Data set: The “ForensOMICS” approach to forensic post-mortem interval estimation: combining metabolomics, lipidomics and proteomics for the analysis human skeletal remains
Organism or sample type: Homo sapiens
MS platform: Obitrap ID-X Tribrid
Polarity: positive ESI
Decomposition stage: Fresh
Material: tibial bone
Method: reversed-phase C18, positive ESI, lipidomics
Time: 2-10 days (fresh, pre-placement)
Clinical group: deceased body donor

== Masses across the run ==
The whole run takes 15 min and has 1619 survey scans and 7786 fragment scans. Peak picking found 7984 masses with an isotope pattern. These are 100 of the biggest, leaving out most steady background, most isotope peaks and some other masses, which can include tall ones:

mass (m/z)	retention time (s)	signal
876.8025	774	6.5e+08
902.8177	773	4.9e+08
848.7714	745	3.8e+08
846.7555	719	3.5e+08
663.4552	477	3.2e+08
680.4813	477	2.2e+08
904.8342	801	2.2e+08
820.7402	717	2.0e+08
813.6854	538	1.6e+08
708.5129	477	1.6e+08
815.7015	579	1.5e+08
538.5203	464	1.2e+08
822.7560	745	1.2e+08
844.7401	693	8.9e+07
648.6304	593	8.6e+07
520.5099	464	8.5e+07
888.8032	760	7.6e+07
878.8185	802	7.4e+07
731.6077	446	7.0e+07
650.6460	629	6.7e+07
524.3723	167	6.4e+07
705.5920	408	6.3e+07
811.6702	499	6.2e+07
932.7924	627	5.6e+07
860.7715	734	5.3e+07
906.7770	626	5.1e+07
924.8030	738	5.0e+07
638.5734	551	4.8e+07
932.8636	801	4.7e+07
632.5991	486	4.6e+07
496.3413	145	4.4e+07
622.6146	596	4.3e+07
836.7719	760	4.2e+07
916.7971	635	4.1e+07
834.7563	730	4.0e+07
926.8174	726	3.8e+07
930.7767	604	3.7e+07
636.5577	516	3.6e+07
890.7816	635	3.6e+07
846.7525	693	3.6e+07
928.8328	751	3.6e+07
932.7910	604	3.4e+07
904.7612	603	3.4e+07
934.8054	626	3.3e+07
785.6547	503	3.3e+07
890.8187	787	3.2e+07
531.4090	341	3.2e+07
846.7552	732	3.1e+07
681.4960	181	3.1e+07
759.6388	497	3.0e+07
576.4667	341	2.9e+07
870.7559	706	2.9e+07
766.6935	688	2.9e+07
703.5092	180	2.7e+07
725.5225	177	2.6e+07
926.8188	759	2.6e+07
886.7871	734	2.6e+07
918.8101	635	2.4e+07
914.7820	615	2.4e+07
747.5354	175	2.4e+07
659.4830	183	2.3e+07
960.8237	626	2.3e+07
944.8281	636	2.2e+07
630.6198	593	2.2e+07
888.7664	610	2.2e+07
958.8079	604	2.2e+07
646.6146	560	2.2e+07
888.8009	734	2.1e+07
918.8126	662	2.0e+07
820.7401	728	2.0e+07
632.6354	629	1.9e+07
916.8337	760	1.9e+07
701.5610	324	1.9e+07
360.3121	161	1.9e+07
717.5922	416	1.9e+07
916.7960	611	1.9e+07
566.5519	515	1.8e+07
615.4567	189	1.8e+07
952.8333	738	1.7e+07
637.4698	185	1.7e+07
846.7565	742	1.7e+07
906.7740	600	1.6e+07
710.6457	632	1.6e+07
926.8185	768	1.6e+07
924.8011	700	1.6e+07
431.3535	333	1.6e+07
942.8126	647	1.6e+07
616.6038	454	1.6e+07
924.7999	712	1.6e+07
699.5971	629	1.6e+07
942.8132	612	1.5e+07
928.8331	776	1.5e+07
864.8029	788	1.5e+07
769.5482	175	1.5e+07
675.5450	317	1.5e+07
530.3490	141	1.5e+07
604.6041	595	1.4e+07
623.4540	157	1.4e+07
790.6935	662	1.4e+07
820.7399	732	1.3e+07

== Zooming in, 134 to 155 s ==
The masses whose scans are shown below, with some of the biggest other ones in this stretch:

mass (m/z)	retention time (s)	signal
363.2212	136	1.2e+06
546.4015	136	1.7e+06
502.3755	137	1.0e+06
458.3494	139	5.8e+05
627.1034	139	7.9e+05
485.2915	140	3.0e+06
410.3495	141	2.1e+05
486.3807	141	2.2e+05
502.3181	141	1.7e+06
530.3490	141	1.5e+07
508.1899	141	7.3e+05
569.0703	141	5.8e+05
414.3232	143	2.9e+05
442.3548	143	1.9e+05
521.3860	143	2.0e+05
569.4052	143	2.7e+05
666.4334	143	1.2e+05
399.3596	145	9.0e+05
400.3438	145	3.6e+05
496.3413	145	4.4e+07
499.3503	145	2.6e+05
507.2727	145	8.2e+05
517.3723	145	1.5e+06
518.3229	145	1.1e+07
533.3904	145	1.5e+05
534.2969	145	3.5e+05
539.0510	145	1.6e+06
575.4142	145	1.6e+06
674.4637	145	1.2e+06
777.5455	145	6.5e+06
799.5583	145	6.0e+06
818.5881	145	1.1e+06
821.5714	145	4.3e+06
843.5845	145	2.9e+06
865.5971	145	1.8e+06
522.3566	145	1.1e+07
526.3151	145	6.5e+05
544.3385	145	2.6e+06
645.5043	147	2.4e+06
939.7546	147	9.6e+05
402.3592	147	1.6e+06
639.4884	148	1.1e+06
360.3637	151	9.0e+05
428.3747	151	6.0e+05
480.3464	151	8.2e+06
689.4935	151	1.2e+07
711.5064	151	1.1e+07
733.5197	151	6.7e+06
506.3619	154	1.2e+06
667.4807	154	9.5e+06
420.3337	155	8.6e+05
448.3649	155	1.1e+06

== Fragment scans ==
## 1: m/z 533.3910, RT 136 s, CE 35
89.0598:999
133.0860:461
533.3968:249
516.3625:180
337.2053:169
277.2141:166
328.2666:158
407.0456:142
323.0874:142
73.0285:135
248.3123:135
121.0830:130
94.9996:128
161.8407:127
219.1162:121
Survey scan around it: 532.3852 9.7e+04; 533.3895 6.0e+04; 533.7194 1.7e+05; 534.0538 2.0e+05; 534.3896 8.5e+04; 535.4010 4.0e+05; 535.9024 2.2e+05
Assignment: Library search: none. No confident formula. By mass alone: 89.0598 C4H9O2+, 73.0285 C3H5O2+. Possible markers: 89.0598 (polyethylene glycol unit). The spectrum may be mixed.

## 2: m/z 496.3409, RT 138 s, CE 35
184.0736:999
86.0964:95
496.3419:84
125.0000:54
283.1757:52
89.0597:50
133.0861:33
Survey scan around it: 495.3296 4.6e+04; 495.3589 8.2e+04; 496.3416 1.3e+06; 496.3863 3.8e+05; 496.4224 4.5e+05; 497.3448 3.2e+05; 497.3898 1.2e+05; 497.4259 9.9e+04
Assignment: Ion formula C24H51NO7P+; adduct and structure open. (p = 1.00). Likely class: Glycerophospholipids.
Peak formulas, by exact mass: 86.0964: C5H12N+; 125.0000: C2H6O4P+; 184.0736: C5H15NO4P+; 496.3419: C24H51NO7P+ (precursor)

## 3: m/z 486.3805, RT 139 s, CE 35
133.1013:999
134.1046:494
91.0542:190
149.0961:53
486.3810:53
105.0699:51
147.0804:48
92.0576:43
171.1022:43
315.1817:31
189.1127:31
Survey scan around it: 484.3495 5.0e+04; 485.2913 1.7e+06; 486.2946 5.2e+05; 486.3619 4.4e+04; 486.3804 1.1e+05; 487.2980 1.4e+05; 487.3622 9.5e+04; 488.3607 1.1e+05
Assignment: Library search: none. No confident formula. By mass alone: 149.0961 C10H13O+, 105.0699 C8H9+, 91.0542 C7H7+. Possible markers: 91.0542 (benzyl or tropylium). The spectrum may be mixed.

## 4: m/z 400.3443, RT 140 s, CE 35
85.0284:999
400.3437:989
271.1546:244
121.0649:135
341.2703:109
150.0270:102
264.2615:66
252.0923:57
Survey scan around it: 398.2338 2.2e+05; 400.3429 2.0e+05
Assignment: Ion formula C23H46NO4+; adduct and structure open. (p = 1.00). Likely class: Fatty Acyls.
Peak formulas, by exact mass: 85.0284: C4H5O2+; 121.0649: C8H9O+; 400.3437: C23H46NO4+ (precursor)

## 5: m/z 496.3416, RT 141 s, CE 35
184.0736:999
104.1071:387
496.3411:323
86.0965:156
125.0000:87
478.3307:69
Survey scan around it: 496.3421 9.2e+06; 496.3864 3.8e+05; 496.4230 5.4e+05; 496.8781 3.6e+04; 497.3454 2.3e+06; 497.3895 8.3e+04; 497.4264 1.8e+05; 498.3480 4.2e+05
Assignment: Level 3: LPC 16:0 | C24H50NO7P | [M+H]+. The spectrum gives chain length, not branching or attachment site.
Peak formulas, by exact mass: 86.0965: C5H12N+; 104.1071: C5H14NO+; 125.0000: C2H6O4P+; 184.0736: C5H15NO4P+; 478.3307: C24H49NO6P+ (H2O lost); 496.3411: C24H51NO7P+ (precursor)

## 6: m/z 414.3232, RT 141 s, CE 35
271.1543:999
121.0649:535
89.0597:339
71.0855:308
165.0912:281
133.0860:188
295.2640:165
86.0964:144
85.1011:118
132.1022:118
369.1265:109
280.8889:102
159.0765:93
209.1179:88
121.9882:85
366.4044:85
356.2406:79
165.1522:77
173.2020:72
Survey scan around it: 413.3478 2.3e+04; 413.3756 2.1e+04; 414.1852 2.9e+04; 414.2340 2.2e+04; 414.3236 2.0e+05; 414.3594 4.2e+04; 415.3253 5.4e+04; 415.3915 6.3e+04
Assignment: Likely formula C23H40O5 ([M+NH4]+, ion C23H44NO5+). (p = 0.92).
Peak formulas, by exact mass: 71.0855: C5H11+; 85.1011: C6H13+; 121.0649: C8H9O+; 165.0912: C10H13O2+; 209.1179: C12H17O3+; 271.1543: C14H23O5+; 295.2640: C19H35O2+

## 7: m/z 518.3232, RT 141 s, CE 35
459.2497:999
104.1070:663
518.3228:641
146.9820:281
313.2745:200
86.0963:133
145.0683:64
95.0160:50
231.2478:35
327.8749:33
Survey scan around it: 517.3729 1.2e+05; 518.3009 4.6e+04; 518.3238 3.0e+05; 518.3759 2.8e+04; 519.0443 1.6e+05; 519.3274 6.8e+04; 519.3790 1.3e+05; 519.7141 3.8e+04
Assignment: Elutes with scan 5, and the two masses fit one molecule, C24H50NO7P, as [M+H]+ there and [M+Na]+ here. Lipid LPC 16:0 (C24H50NO7P, [M+Na]+), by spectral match. The spectrum gives chain length, not branching or attachment site. Belongs to lysophosphatidylcholine.
Peak formulas, by exact mass: 86.0963: C5H12N+; 104.1070: C5H14NO+; 146.9820: C2H5NaO4P+; 313.2745: C19H37O3+; 459.2497: C21H41NaO7P+ (C3H9N lost); 518.3228: C24H50NNaO7P+ (precursor)

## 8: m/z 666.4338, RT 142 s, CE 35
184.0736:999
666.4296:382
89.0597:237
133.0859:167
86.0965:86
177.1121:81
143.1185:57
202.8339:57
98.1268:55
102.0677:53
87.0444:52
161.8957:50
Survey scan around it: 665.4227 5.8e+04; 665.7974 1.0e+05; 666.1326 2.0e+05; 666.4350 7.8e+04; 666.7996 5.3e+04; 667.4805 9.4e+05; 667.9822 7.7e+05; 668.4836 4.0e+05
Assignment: Best ion formula, uncertain: C33H65NO10P+. (p = 0.77) Likely class: Glycerophospholipids. The spectrum may be mixed.
Peak formulas, by exact mass: 86.0965: C5H12N+; 87.0444: C4H7O2+; 89.0597: C4H9O2+; 177.1121: C8H17O4+; 184.0736: C5H15NO4P+; 666.4296: C33H65NO10P+ (precursor)

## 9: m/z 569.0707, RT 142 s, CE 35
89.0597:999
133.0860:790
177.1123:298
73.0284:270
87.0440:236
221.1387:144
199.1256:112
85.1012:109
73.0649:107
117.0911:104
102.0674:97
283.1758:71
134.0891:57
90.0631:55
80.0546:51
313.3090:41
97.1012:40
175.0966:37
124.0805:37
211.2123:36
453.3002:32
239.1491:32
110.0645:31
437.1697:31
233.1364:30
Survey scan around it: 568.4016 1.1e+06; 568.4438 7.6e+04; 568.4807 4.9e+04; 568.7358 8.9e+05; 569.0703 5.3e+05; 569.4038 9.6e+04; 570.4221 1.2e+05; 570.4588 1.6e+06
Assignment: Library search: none. Candidate ion formulas, none certain: C24H22ClO14+ 0.18. By mass alone: 117.0911 C6H13O2+, 89.0597 C4H9O2+, 87.0440 C4H7O2+, 85.1012 C6H13+, 73.0649 C4H9O+, 73.0284 C3H5O2+. Possible markers: 89.0597 (polyethylene glycol unit). The spectrum may be mixed.

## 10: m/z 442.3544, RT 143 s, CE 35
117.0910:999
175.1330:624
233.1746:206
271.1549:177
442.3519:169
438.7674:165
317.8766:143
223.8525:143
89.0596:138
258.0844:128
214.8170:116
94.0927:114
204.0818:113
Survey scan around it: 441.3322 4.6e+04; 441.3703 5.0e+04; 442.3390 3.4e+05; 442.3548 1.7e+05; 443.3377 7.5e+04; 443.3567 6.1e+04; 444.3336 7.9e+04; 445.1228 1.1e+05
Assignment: Best ion formula, uncertain: C25H48NO5+. This spectrum alone may not be enough to confirm it. (p = 0.61) The spectrum may be mixed.
Peak formulas, by exact mass: 117.0910: C6H13O2+; 175.1330: C9H19O3+; 233.1746: C12H25O4+; 271.1549: C14H23O5+; 442.3519: C25H48NO5+ (precursor)

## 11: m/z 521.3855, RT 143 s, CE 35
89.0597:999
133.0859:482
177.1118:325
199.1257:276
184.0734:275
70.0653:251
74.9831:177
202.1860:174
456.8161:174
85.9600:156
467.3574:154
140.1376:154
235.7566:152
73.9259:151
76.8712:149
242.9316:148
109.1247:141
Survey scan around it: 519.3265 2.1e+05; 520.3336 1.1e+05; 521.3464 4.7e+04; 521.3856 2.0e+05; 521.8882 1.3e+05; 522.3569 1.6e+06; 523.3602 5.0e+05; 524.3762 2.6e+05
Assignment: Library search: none. No confident formula. By mass alone: 89.0597 C4H9O2+, 70.0653 C4H8N+. Possible markers: 89.0597 (polyethylene glycol unit), 70.0653 (proline immonium).

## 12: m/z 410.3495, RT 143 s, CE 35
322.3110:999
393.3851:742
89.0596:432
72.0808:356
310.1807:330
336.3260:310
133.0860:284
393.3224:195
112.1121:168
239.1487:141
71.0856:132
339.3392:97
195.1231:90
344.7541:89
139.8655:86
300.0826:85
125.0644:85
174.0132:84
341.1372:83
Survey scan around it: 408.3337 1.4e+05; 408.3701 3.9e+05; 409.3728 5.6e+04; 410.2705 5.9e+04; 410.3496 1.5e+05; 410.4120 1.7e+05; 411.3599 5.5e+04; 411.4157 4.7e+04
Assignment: Ion formula C21H48NO6+; adduct and structure open. This scan alone may not settle the call. The spectrum may be mixed.

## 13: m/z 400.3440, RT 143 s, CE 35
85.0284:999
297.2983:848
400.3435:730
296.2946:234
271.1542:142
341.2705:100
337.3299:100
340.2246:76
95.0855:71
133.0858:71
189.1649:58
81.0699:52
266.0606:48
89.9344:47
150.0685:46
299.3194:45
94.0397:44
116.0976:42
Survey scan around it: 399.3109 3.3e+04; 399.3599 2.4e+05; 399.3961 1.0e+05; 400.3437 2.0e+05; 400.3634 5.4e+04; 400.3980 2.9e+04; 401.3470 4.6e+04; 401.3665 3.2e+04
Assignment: Ion formula C23H46NO4+; adduct and structure open. (p = 0.99). Likely class: Fatty Acyls.
Peak formulas, by exact mass: 81.0699: C6H9+; 85.0284: C4H5O2+; 95.0855: C7H11+; 296.2946: C19H38NO+; 400.3435: C23H46NO4+ (precursor)

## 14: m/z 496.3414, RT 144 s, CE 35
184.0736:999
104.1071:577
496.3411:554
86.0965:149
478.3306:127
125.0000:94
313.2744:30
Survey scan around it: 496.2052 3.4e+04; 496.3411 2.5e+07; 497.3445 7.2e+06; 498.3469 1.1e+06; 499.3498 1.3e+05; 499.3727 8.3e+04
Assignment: Level 3: LPC 16:0 | C24H50NO7P | [M+H]+. The spectrum gives chain length, not branching or attachment site.
Peak formulas, by exact mass: 86.0965: C5H12N+; 104.1071: C5H14NO+; 125.0000: C2H6O4P+; 184.0736: C5H15NO4P+; 478.3306: C24H49NO6P+ (H2O lost); 496.3411: C24H51NO7P+ (precursor)

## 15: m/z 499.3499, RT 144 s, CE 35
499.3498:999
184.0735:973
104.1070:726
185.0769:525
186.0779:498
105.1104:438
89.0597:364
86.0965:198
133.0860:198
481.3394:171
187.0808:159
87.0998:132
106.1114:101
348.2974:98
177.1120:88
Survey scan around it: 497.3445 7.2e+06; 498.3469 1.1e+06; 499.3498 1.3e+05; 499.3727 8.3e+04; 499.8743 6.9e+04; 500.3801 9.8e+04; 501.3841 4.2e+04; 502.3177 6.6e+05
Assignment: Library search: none. No confident formula. By mass alone: 104.1070 C5H14NO+, 89.0597 C4H9O2+, 86.0965 C5H12N+. Possible markers: 104.1070 (choline), 89.0597 (polyethylene glycol unit). The spectrum may be mixed.

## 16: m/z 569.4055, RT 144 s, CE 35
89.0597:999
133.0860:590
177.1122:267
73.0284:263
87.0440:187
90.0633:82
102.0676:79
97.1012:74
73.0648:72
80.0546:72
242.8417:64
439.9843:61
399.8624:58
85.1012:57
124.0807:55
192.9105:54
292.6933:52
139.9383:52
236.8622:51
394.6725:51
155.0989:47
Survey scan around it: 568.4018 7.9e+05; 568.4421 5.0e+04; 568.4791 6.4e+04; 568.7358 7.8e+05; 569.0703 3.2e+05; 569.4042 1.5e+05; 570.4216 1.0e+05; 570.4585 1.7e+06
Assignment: Best ion formula, uncertain: C32H57O8+. (p = 0.67) The spectrum may be mixed.
Possible structures for C32H56O8 [M+H]+ (probability): CC(CCC(=O)OCCOCCOCCOCCO)C1CCC2C3CC(O)C4CC(O)CCC4(C)C3CCC12C, p=7%; CC(CCC(=O)OCCOCCOCCOCCO)C1CCC2C3C(O)CC4CC(O)CCC4(C)C3CCC12C, p=4%; none of these, p=89%
Peak formulas, by exact mass: 73.0284: C3H5O2+; 73.0648: C4H9O+; 85.1012: C6H13+; 87.0440: C4H7O2+; 97.1012: C7H13+

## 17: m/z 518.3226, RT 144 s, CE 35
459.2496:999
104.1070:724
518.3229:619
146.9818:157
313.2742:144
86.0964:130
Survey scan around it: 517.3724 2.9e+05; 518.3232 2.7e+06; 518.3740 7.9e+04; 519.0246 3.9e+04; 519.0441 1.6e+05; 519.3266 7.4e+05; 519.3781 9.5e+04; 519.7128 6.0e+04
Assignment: Appears at about the same time as scan 5, and together they fit one molecule, C24H50NO7P, as [M+H]+ there and [M+Na]+ here. LPC 16:0, C24H50NO7P, [M+Na]+ (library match). Branching and the place of the chain on the backbone are not determined. Compound class: lysophosphatidylcholine.
Peak formulas, by exact mass: 86.0964: C5H12N+; 104.1070: C5H14NO+; 146.9818: C2H5NaO4P+; 313.2742: C19H37O3+; 459.2496: C21H41NaO7P+ (C3H9N lost); 518.3229: C24H50NNaO7P+ (precursor)

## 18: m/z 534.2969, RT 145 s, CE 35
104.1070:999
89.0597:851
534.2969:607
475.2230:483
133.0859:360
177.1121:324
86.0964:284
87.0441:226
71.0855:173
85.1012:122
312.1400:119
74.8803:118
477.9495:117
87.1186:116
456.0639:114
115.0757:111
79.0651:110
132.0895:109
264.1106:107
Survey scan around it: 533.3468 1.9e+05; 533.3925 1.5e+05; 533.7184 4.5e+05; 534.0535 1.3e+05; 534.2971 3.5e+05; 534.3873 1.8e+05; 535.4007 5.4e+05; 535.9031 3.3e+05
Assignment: Elutes with scan 5, and together they fit one molecule, C24H50NO7P, as [M+H]+ there and [M+K]+ here. Tentatively the lipid LPC 16:0 (C24H50NO7P, [M+K]+). Another ion of the same compound would help confirm this. (p = 0.64) The spectrum may be mixed.
Peak formulas, by exact mass: 71.0855: C5H11+; 85.1012: C6H13+; 86.0964: C5H12N+; 87.0441: C4H7O2+; 104.1070: C5H14NO+; 115.0757: C6H11O2+; 475.2230: C21H41KO7P+ (C3H9N lost); 534.2969: C24H50KNO7P+ (precursor)

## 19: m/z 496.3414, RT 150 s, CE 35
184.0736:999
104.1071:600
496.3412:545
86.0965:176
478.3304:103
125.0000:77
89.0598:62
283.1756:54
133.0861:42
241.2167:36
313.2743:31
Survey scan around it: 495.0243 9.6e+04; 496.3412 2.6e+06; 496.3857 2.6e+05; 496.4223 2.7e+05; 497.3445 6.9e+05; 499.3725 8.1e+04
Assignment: [M+H]+ of LPC 16:0, C24H50NO7P (rule-based lipid annotation). Branching and the place of the chain on the backbone are not determined.
Peak formulas, by exact mass: 86.0965: C5H12N+; 104.1071: C5H14NO+; 125.0000: C2H6O4P+; 184.0736: C5H15NO4P+; 478.3304: C24H49NO6P+ (H2O lost); 496.3412: C24H51NO7P+ (precursor)

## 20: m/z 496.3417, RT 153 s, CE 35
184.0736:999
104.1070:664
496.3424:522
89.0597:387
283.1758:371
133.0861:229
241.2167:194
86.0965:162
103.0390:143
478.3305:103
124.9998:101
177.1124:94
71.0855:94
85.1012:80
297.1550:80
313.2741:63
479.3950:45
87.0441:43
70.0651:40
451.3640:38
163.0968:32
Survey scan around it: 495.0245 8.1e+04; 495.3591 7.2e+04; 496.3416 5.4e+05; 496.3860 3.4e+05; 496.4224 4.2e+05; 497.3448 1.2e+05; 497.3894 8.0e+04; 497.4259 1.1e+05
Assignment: Tentative: LPC 16:0 (C24H50NO7P, [M+H]+). The spectrum gives chain length, not branching or attachment site. (lysophosphatidylcholine).
Peak formulas, by exact mass: 71.0855: C5H11+; 86.0965: C5H12N+; 104.1070: C5H14NO+; 124.9998: C2H6O4P+; 184.0736: C5H15NO4P+; 313.2741: C19H37O3+; 496.3424: C24H51NO7P+ (precursor)

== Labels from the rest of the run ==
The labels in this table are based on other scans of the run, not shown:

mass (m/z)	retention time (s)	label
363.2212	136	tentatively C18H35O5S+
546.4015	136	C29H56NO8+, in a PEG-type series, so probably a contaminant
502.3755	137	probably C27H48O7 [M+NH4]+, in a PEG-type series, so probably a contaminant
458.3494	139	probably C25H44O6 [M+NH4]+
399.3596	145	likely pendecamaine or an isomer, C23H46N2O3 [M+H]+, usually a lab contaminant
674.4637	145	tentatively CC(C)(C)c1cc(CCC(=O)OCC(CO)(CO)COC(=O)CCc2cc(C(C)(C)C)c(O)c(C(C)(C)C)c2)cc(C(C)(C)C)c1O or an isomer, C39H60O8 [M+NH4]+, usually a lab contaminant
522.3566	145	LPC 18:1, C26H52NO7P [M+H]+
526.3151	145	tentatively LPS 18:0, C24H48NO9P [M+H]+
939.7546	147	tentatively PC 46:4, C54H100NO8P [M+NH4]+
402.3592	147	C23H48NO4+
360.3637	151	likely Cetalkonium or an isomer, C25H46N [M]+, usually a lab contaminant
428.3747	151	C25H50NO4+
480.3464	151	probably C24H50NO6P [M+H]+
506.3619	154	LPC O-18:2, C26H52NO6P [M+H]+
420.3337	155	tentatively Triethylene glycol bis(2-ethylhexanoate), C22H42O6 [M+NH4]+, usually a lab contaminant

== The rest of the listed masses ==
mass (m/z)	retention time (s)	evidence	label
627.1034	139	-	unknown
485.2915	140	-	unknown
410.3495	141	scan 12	probably C21H48NO6+ (the spectrum may be mixed)
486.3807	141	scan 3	unknown
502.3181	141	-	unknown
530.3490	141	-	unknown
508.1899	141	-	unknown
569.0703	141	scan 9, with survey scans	probably an isotope peak of 568.4017
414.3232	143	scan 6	probably C23H40O5 [M+NH4]+
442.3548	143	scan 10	tentatively C25H48NO5+ (the spectrum may be mixed)
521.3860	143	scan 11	unknown
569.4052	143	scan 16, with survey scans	probably an isotope peak of 568.4017, and not the ion that its scan alone suggests
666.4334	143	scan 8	tentatively C33H65NO10P+ (the spectrum may be mixed)
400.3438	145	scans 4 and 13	C23H46NO4+
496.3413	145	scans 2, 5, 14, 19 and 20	LPC 16:0, C24H50NO7P [M+H]+
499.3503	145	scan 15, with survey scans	probably an isotope peak of 496.3413
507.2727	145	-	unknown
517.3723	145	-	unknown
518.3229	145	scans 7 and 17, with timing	probably [M+Na]+ of the molecule that gives 496.3413 (LPC 16:0)
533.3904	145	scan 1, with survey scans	probably an isotope peak of 531.3881
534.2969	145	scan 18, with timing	probably [M+K]+ of the molecule that gives 496.3413 (LPC 16:0)
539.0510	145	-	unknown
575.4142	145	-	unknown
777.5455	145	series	likely an ethoxylated polymer, one of a series with steps of C2H4O
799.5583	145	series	likely an ethoxylated polymer, one of a series with steps of C2H4O
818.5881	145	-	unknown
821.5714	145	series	likely an ethoxylated polymer, one of a series with steps of C2H4O
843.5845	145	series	likely an ethoxylated polymer, one of a series with steps of C2H4O
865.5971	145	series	likely an ethoxylated polymer, one of a series with steps of C2H4O
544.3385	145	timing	probably [M+Na]+ of the molecule that gives 522.3566 (LPC 18:1)
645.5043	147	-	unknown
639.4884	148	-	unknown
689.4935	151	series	likely an ethoxylated polymer, one of a series with steps of C2H4O
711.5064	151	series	likely an ethoxylated polymer, one of a series with steps of C2H4O
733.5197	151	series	likely an ethoxylated polymer, one of a series with steps of C2H4O
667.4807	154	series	likely an ethoxylated polymer, one of a series with steps of C2H4O
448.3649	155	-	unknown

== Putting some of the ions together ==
- At 145 s, 3 masses probably come from one molecule, LPC 16:0 (C24H50NO7P): 496.3413 [M+H]+, 518.3229 [M+Na]+ and 534.2969 [M+K]+.
- At 145 s, 2 masses probably come from one molecule, LPC 18:1 (C26H52NO7P): 522.3566 [M+H]+ and 544.3385 [M+Na]+.